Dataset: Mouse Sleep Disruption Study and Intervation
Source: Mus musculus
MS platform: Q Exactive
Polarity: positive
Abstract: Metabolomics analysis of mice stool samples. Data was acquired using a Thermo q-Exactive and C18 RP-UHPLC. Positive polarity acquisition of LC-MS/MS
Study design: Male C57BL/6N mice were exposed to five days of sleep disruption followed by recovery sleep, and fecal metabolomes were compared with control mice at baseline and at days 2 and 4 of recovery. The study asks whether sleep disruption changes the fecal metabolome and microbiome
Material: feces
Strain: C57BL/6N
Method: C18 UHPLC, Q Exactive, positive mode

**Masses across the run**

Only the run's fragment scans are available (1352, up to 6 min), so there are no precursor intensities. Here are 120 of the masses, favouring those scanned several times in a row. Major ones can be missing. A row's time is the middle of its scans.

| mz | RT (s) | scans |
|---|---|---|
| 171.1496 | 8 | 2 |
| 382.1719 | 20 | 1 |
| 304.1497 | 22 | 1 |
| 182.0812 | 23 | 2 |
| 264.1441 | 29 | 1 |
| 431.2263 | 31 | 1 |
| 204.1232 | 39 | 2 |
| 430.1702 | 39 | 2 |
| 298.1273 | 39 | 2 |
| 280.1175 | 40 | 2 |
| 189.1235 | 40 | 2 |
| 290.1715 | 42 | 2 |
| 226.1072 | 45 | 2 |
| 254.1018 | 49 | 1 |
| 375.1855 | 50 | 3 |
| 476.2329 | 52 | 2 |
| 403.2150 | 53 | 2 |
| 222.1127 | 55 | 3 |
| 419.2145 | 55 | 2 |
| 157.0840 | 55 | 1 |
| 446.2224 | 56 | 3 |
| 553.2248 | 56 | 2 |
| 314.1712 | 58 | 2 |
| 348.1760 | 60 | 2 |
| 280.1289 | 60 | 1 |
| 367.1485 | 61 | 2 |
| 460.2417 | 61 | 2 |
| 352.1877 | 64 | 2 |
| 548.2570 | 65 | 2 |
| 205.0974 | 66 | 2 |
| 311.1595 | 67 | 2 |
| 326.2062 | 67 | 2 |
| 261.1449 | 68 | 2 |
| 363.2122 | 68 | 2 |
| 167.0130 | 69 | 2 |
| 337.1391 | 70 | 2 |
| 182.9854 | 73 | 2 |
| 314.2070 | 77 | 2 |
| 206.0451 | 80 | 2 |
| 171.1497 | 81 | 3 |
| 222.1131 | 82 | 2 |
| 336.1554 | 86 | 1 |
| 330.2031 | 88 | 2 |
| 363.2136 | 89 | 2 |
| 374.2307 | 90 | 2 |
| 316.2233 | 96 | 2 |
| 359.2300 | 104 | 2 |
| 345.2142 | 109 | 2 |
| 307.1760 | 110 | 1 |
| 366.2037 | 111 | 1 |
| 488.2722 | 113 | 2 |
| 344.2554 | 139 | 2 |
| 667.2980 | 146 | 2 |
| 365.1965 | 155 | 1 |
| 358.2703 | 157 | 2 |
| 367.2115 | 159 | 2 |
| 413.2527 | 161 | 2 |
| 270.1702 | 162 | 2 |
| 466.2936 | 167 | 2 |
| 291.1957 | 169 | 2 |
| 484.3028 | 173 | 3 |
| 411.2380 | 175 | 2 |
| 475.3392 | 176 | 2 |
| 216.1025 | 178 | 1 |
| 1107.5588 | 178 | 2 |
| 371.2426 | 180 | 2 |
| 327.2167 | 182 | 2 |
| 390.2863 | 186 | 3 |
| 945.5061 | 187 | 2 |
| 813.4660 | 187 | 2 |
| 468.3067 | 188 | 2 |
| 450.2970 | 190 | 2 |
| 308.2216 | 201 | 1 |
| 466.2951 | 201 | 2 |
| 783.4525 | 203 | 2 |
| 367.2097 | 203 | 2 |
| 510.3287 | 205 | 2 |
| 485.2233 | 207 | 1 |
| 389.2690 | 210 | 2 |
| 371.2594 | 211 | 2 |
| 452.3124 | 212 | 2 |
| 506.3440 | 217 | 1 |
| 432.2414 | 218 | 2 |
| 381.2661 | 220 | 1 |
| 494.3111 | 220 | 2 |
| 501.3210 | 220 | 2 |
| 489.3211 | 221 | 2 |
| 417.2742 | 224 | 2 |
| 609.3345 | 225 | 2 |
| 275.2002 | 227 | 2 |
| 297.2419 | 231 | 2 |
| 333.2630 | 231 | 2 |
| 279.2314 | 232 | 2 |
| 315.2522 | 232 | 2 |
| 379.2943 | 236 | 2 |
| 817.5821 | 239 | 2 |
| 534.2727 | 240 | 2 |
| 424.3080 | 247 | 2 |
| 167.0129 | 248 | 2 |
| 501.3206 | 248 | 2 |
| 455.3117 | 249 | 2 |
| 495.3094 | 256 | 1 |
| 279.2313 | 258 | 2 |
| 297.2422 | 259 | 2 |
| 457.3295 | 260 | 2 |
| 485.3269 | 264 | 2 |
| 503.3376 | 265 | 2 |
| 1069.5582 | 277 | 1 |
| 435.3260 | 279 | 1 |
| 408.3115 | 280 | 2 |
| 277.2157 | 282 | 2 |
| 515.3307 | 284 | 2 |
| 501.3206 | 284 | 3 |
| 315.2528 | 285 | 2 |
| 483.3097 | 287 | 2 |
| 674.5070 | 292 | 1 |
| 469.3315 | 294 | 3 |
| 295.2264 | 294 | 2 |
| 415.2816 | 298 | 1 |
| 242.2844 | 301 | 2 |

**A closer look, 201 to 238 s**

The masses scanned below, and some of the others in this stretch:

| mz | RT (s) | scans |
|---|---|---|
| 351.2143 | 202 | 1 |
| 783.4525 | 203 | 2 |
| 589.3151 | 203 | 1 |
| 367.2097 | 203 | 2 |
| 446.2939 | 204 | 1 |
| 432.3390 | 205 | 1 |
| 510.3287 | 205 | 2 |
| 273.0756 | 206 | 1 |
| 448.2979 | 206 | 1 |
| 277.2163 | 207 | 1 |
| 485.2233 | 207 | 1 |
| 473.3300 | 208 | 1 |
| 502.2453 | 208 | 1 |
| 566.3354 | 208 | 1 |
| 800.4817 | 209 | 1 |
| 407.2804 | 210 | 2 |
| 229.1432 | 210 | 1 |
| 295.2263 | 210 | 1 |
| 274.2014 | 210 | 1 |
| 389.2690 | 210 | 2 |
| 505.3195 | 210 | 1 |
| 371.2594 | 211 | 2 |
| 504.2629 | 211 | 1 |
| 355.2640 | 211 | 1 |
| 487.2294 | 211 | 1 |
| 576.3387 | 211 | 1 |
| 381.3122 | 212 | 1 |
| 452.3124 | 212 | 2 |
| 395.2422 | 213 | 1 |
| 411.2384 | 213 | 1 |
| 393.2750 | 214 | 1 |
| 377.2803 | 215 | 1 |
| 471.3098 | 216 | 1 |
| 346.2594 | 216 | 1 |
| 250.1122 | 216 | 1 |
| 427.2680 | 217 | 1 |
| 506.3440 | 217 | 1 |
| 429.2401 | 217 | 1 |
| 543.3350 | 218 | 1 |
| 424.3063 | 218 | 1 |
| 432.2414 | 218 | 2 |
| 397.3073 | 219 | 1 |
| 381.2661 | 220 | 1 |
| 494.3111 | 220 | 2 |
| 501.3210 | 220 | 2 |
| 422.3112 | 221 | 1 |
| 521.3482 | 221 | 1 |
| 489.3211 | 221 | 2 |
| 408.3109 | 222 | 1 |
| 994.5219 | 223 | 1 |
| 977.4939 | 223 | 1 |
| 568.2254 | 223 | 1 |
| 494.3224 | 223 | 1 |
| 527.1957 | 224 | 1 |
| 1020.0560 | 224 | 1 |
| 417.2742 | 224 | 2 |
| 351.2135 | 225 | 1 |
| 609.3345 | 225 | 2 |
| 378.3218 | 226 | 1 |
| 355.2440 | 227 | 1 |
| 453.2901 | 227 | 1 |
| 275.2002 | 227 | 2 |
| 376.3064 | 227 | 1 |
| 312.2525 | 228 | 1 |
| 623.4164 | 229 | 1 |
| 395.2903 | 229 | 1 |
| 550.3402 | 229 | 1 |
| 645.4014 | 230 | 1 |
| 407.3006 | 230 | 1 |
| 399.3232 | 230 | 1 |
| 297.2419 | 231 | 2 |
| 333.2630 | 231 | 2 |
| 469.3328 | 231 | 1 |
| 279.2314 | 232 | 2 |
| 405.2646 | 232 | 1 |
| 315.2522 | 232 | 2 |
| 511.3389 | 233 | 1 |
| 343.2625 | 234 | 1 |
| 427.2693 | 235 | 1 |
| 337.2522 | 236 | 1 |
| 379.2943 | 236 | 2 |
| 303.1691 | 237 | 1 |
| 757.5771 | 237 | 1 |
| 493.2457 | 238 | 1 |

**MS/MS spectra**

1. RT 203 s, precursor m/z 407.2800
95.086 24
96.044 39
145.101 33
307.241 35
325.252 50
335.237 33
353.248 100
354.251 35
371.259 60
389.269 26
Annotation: Neutral losses: H2O to 389.269, 2 H2O to 371.259, 3 H2O to 353.248. Low-mass fragments fit 145.101 C11H13+, 95.086 C7H11+.

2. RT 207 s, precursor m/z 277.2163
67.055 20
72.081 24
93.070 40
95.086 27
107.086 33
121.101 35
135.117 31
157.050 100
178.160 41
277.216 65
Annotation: Low-mass fragments fit 135.117 C10H15+, 121.101 C9H13+, 107.086 C8H11+, 95.086 C7H11+, 93.070 C7H9+, 72.081 C4H10N+, 67.055 C5H7+.

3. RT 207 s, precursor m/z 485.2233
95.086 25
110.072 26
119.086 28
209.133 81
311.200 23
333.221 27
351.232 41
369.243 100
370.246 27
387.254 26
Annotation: Low-mass fragments fit 119.086 C9H11+, 95.086 C7H11+.

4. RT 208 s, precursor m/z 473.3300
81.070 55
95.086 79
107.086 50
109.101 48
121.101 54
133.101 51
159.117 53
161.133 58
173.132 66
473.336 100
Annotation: Low-mass fragments fit 173.132 C13H17+, 161.133 C12H17+, 159.117 C12H15+, 133.101 C10H13+, 121.101 C9H13+, 109.101 C8H13+, 107.086 C8H11+, 95.086 C7H11+, 81.070 C6H9+. Tentative formulas, best first: C23H45N4O6+ 0.09.

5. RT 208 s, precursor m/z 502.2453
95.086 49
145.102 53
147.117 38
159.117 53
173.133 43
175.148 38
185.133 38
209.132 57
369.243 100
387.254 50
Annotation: Tentative composition C24H40NO8S+. Likely class: Steroids and steroid derivatives. A better scan would help confirm this.
Peaks:
  387.254: C21H39O4S+
  209.132: C16H17+
  185.133: C14H17+
  175.148: C13H19+
  173.133: C13H17+
  159.117: C12H15+
  147.117: C11H15+
  145.102: C11H13+
  95.086: C7H11+

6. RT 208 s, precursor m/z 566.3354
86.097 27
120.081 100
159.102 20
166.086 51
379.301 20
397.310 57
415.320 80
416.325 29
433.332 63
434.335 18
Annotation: Tentative composition C27H52NO9S+. Likely class: Steroids and steroid derivatives.
Peaks:
  379.301: C24H43OS+
  166.086: C9H12NO2+
  159.102: C8H15O3+

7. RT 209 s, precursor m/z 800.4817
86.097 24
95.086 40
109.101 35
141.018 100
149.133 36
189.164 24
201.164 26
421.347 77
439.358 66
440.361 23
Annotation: The ion is C41H70NO14+.
Peaks:
  439.358: C30H47O2+
  421.347: C30H45O+
  201.164: C15H21+
  189.164: C14H21+
  149.133: C11H17+
  141.018: C6H5O4+
  109.101: C8H13+
  95.086: C7H11+

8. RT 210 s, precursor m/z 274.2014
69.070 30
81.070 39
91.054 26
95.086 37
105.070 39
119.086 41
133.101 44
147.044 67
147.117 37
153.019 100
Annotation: Tentative composition C14H28NO4+.
Peaks:
  147.117: C11H15+
  133.101: C10H13+
  119.086: C9H11+
  105.070: C8H9+
  95.086: C7H11+
  91.054: C7H7+
  81.070: C6H9+
  69.070: C5H9+

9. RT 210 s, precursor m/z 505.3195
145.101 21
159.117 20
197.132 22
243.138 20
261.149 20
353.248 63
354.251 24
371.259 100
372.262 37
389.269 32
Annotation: Ion C29H45O7+, likely [M+H]+ of C29H44O7; structure open. A better scan would help confirm this.
Peaks:
  389.269: C24H37O4+
  371.259: C24H35O3+
  353.248: C24H33O2+
  261.149: C16H21O3+
  243.138: C16H19O2+
  197.132: C15H17+
  159.117: C12H15+
  145.101: C11H13+

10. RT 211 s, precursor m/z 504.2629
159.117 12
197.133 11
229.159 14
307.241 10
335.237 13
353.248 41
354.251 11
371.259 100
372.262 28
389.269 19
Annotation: The ion is C24H42NO8S+.

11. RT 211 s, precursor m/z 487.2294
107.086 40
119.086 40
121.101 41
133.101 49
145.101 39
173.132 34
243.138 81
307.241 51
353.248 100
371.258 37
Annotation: Low-mass fragments fit 173.132 C13H17+, 145.101 C11H13+, 133.101 C10H13+, 121.101 C9H13+, 119.086 C9H11+, 107.086 C8H11+.

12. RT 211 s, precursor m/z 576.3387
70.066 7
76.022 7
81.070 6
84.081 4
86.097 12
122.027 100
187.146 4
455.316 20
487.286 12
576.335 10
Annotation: Tentative composition C29H46N5O7+. This spectrum alone may not be enough to confirm it. Some main peaks are unassigned, so the spectrum may be mixed.

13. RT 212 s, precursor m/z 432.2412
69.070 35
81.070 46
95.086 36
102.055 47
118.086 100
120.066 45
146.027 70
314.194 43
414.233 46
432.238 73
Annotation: Tentative formulas, best first: C21H38NO6S+ 0.79. Top candidate: [M+H]+ of C21H37NO6S. If C21H38NO6S+: fragments: 414.233 C21H36NO5S+, 146.027 C5H8NO2S+, 120.066 C4H10NO3+, 118.086 C5H12NO2+, 102.055 C4H8NO2+, 95.086 C7H11+, 81.070 C6H9+, 69.070 C5H9+.

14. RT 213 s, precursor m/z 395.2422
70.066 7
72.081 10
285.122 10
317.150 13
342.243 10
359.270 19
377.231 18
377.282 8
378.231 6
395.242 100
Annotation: Neutral losses: H2O to 377.231. Low-mass fragments fit 72.081 C4H10N+, 70.066 C4H8N+. Possible markers: 70.066 (proline immonium).

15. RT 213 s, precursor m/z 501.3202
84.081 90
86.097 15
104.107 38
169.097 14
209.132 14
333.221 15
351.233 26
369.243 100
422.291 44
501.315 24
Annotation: Low-mass fragments fit 104.107 C5H14NO+, 86.097 C5H12N+, 84.081 C5H10N+. Possible markers: 104.107 (choline), 84.081 (lysine or pipecolate immonium).

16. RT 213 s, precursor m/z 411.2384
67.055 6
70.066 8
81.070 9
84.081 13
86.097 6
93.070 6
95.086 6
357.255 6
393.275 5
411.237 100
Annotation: Low-mass fragments fit 95.086 C7H11+, 93.070 C7H9+, 86.097 C5H12N+, 84.081 C5H10N+, 81.070 C6H9+, 70.066 C4H8N+, 67.055 C5H7+. Possible markers: 86.097 (leucine or isoleucine immonium), 84.081 (lysine or pipecolate immonium), 70.066 (proline immonium).

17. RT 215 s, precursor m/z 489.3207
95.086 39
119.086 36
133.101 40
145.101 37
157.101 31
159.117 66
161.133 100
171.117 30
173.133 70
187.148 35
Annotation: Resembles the [M+H]+ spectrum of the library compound (CC1CCC2(C(=O)O)CCC3(C)C(=CCC4C5(C)C(O)C(O)C(O)C(C)(C)C5CCC43C)C2C1(C)O, m/z 505.3524); the precursor differs by -CH4. So [M+H]+ of C29H44O6. Treat the relationship as a lead only.
Peaks:
  187.148: C14H19+
  173.133: C13H17+
  171.117: C13H15+
  161.133: C12H17+
  159.117: C12H15+
  157.101: C12H13+
  145.101: C11H13+
  133.101: C10H13+
  119.086: C9H11+
  95.086: C7H11+

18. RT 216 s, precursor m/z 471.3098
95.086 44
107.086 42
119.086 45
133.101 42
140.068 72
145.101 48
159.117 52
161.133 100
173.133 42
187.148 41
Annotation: Low-mass fragments fit 173.133 C13H17+, 161.133 C12H17+, 159.117 C12H15+, 145.101 C11H13+, 133.101 C10H13+, 119.086 C9H11+, 107.086 C8H11+, 95.086 C7H11+.

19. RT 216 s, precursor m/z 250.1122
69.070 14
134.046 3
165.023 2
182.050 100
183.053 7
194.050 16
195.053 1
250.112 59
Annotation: Tentatively N-(3-methylbut-2-enyl)-2-methylsulfanyl-7H-purin-6-amine, CSc1nc(NCC=C(C)C)c2[nH]cnc2n1 (C11H15N5S, [M+H]+).
Peaks:
  250.112: C11H16N5S+ precursor
  194.050: C7H8N5S+
  182.050: C6H8N5S+
  69.070: C5H9+
Chance of each structure for C11H15N5S [M+H]+:
  N-(3-methylbut-2-enyl)-2-methylsulfanyl-7H-purin-6-amine, CSc1nc(NCC=C(C)C)c2[nH]cnc2n1 62%
  other 38%

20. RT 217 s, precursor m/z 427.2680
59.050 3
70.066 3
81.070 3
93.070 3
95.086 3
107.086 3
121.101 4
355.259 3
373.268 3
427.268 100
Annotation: Low-mass fragments fit 121.101 C9H13+, 107.086 C8H11+, 95.086 C7H11+, 93.070 C7H9+, 81.070 C6H9+, 70.066 C4H8N+, 59.050 C3H7O+. Possible markers: 70.066 (proline immonium).

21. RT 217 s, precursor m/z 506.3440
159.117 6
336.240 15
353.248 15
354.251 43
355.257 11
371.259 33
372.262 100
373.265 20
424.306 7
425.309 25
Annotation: Elutes with scan 17, and together they fit one molecule, C29H44O6, as [M+H]+ there and [M+NH4]+ here. That would make the ion C29H48NO6+.

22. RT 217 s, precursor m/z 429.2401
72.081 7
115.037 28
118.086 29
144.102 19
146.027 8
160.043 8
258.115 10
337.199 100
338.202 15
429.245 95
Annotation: Low-mass fragments fit 118.086 C5H12NO2+, 72.081 C4H10N+.

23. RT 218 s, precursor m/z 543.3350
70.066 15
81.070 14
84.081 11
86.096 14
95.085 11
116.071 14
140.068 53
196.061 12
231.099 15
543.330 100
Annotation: Low-mass fragments fit 116.071 C5H10NO2+, 95.085 C7H11+, 86.096 C5H12N+, 84.081 C5H10N+, 81.070 C6H9+, 70.066 C4H8N+. Possible markers: 86.096 (leucine or isoleucine immonium), 84.081 (lysine or pipecolate immonium), 70.066 (proline immonium).

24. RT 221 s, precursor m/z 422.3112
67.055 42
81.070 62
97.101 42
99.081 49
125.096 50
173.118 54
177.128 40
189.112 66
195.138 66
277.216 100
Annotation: Probably MG 18:1;O3, C21H40O7, as [M+NH4]+.
Peaks:
  277.216: C18H29O2+
  195.138: C12H19O2+
  189.112: C9H17O4+
  177.128: C12H17O+
  173.118: C9H17O3+
  125.096: C8H13O+
  99.081: C6H11O+
  97.101: C7H13+
  81.070: C6H9+
  67.055: C5H7+

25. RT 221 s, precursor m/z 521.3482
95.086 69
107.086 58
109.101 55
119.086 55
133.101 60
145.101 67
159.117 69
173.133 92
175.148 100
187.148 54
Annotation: Ion C30H49O7+, likely [M+H]+ of C30H48O7; structure open.
Peaks:
  187.148: C14H19+
  175.148: C13H19+
  173.133: C13H17+
  159.117: C12H15+
  145.101: C11H13+
  133.101: C10H13+
  119.086: C9H11+
  109.101: C8H13+
  107.086: C8H11+
  95.086: C7H11+

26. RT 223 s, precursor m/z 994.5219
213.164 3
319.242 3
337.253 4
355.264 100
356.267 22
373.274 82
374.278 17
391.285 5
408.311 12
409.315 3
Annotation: The ion is C48H84NO16S2+. Another ion of the same compound would help confirm this.
Peaks:
  408.311: C24H42NO4+
  391.285: C24H39O4+
  373.274: C24H37O3+
  355.264: C24H35O2+
  337.253: C24H33O+

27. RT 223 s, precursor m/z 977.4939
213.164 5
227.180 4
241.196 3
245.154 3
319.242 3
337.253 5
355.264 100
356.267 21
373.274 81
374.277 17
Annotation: The ion is C48H81O16S2+. Likely class: Steroids and steroid derivatives.
Peaks:
  373.274: C24H37O3+
  355.264: C24H35O2+
  337.253: C24H33O+
  213.164: C16H21+
Chance of each structure for C24H40O8S [2M+H]+:
  Cholic acid 3-sulfate, CC(CCC(=O)O)C1CCC2C3C(O)CC4CC(OS(=O)(=O)O)CCC4(C)C3CC(O)C12C 13%
  other 87%

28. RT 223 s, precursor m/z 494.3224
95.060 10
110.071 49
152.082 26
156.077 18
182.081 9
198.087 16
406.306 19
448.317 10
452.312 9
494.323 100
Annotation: Ion C26H44N3O6+, likely [M+H]+ of C26H43N3O6; structure open. Likely class: Carboxylic acids and derivatives.
Peaks:
  494.323: C26H44N3O6+ precursor
  452.312: C24H42N3O5+
  448.317: C25H42N3O4+
  406.306: C23H40N3O3+
  198.087: C8H12N3O3+
  182.081: C9H12NO3+
  156.077: C6H10N3O2+
  152.082: C7H10N3O+
  110.071: C5H8N3+
  95.060: C5H7N2+
Chance of each structure for C26H43N3O6 [M+H]+:
  CC(=O)N(C(=O)CCCCCCCCCCCCCCCCC(=O)O)C(Cc1cnc[nH]1)C(=O)O (in silico) 17%
  other 83%

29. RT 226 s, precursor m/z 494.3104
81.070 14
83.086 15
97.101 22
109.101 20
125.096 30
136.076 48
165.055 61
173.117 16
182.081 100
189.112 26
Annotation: Ion C27H44NO7+, likely [M+H]+ of C27H43NO7; structure open. Likely class: Carboxylic acids and derivatives.
Peaks:
  189.112: C9H17O4+
  182.081: C9H12NO3+
  173.117: C9H17O3+
  165.055: C9H9O3+
  136.076: C8H10NO+
  125.096: C8H13O+
  109.101: C8H13+
  97.101: C7H13+
  83.086: C6H11+
  81.070: C6H9+

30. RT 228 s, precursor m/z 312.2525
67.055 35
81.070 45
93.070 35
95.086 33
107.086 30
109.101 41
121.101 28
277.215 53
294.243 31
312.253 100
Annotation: The ion is C18H34NO3+.
Peaks:
  312.253: C18H34NO3+ precursor
  294.243: C18H32NO2+
  277.215: C18H29O2+
  121.101: C9H13+
  109.101: C8H13+
  107.086: C8H11+
  95.086: C7H11+
  93.070: C7H9+
  81.070: C6H9+
  67.055: C5H7+

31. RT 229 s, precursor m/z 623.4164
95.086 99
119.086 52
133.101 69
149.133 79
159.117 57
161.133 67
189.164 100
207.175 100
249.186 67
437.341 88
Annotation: Low-mass fragments fit 161.133 C12H17+, 159.117 C12H15+, 149.133 C11H17+, 133.101 C10H13+, 119.086 C9H11+, 95.086 C7H11+.

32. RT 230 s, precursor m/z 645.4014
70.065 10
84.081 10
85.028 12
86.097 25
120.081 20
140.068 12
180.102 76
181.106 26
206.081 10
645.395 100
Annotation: Low-mass fragments fit 120.081 C8H10N+, 86.097 C5H12N+, 85.028 C4H5O2+, 84.081 C5H10N+, 70.065 C4H8N+. Possible markers: 120.081 (phenylalanine immonium), 86.097 (leucine or isoleucine immonium).

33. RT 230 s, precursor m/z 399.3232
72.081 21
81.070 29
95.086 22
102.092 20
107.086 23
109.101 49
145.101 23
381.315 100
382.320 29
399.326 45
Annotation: Low-mass fragments fit 145.101 C11H13+, 109.101 C8H13+, 107.086 C8H11+, 95.086 C7H11+, 81.070 C6H9+, 72.081 C4H10N+.

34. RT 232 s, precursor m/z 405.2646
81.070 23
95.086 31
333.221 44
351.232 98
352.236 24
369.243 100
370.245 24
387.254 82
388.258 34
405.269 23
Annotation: The ion is C24H37O5+. Likely class: Steroids and steroid derivatives.
Peaks:
  387.254: C24H35O4+
  369.243: C24H33O3+
  351.232: C24H31O2+
  333.221: C24H29O+
  95.086: C7H11+
  81.070: C6H9+

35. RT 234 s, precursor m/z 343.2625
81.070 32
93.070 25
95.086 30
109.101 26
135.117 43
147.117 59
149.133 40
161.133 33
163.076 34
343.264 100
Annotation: The ion is C23H35O2+. Likely class: Steroids and steroid derivatives.
Peaks:
  343.264: C23H35O2+ precursor
  163.076: C10H11O2+
  161.133: C12H17+
  149.133: C11H17+
  147.117: C11H15+
  135.117: C10H15+
  109.101: C8H13+
  95.086: C7H11+
  93.070: C7H9+
  81.070: C6H9+
Chance of each structure:
  CC(CCC(=O)O)C1CCC2C3CC=C4CC(O)CCC4C3CCC12C as [M+H-H2O]+ 11%
  CC12CCC=CC1C=CC1C2CCC2(C)C(CCCC(=O)O)CCC12 as [M+H]+ 7%
  other 82%

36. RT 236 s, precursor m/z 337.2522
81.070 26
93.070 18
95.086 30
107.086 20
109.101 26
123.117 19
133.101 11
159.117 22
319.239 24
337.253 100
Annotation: Low-mass fragments fit 159.117 C12H15+, 133.101 C10H13+, 123.117 C9H15+, 109.101 C8H13+, 107.086 C8H11+, 95.086 C7H11+, 93.070 C7H9+, 81.070 C6H9+.

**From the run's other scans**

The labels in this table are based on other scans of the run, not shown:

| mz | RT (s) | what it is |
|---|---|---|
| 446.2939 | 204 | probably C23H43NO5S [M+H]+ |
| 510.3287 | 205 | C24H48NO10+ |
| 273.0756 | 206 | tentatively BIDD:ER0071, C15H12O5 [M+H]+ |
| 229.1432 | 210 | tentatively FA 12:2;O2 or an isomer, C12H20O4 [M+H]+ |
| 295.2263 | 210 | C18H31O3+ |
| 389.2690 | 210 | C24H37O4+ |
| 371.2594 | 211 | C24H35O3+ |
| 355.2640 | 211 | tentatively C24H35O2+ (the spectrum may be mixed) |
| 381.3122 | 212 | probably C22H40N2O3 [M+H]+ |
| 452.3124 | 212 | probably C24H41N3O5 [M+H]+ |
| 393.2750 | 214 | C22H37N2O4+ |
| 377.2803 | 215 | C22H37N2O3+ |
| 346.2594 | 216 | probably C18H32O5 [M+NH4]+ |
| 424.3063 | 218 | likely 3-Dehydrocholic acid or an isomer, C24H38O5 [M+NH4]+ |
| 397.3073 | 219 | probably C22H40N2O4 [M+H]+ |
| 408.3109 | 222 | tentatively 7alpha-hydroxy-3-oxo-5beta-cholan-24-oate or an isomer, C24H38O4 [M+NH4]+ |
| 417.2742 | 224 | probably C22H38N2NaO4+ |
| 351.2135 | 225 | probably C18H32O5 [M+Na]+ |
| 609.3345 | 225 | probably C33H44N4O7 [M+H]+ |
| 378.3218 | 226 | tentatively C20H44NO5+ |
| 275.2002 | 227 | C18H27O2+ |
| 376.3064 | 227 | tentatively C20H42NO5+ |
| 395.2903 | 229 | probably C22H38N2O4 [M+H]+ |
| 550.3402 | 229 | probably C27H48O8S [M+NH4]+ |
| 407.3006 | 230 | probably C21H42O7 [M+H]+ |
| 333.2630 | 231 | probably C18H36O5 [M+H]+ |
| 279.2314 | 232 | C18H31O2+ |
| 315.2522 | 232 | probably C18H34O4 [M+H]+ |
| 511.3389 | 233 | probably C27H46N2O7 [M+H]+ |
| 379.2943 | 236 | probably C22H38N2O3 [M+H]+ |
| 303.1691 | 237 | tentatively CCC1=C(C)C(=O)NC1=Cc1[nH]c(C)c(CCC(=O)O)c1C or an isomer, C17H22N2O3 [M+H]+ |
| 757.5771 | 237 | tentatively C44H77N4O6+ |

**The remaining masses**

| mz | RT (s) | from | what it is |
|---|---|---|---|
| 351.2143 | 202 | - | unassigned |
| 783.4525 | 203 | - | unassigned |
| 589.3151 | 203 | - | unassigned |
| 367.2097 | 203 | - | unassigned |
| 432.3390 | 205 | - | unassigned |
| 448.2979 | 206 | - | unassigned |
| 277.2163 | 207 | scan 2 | unassigned |
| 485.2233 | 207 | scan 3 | unassigned |
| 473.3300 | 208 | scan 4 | unassigned |
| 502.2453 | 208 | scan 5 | tentatively C24H40NO8S+ |
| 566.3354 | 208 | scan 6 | tentatively C27H52NO9S+ |
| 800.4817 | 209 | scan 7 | C41H70NO14+ |
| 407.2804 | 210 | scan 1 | unassigned |
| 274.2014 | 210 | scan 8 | tentatively C14H28NO4+ |
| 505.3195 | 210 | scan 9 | probably C29H44O7 [M+H]+ |
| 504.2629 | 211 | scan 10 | probably C24H42NO8S+ |
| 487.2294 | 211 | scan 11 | unassigned |
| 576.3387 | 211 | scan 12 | tentatively C29H46N5O7+ (the spectrum may be mixed) |
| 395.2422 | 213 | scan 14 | unassigned |
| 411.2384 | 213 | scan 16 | unassigned |
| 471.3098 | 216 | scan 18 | unassigned |
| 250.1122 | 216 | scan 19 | tentatively N-(3-methylbut-2-enyl)-2-methylsulfanyl-7H-purin-6-amine, C11H15N5S [M+H]+ |
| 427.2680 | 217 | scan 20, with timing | probably [M+Na]+ of the molecule that gives 422.3112 (likely MG 18:1;O3) |
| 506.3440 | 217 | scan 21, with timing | probably [M+NH4]+ of the molecule that gives 489.3211 (C29H44O6) |
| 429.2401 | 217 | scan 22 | unassigned |
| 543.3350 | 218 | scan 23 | unassigned |
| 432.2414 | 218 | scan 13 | unassigned |
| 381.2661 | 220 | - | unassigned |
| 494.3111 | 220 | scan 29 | probably C27H43NO7 [M+H]+ |
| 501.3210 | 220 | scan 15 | unassigned |
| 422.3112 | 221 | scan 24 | likely MG 18:1;O3, C21H40O7 [M+NH4]+ |
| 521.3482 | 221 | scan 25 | probably C30H48O7 [M+H]+ |
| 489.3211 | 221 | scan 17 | probably C29H44O6 [M+H]+ |
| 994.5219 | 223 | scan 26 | probably C48H84NO16S2+ |
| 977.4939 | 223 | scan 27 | C48H81O16S2+ |
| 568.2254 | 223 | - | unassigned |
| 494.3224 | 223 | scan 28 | probably C26H43N3O6 [M+H]+ |
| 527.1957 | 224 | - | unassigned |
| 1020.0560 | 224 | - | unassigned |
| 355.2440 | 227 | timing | probably [M+Na]+ of the molecule that gives 333.2630 (C18H36O5) |
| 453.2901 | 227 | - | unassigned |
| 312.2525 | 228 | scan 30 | C18H34NO3+ |
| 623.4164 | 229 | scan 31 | unassigned |
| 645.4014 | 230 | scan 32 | unassigned |
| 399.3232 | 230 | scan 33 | unassigned |
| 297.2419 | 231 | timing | probably [M+H-2H2O]+ of the molecule that gives 333.2630 (C18H36O5) |
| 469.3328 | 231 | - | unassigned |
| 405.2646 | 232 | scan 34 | C24H37O5+ |
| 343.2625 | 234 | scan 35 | C23H35O2+ |
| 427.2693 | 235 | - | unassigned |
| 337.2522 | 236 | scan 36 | unassigned |
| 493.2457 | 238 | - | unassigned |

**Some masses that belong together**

- At 221 s, 2 masses probably come from one molecule, likely MG 18:1;O3 (C21H40O7): 422.3112 [M+NH4]+ and 427.2680 [M+Na]+.
- At 221 s, 2 masses probably come from one molecule, C29H44O6: 489.3211 [M+H]+ and 506.3440 [M+NH4]+.
- At 231 s, 3 masses probably come from one molecule, C18H36O5: 333.2630 [M+H]+, 355.2440 [M+Na]+ and 297.2419 [M+H-2H2O]+.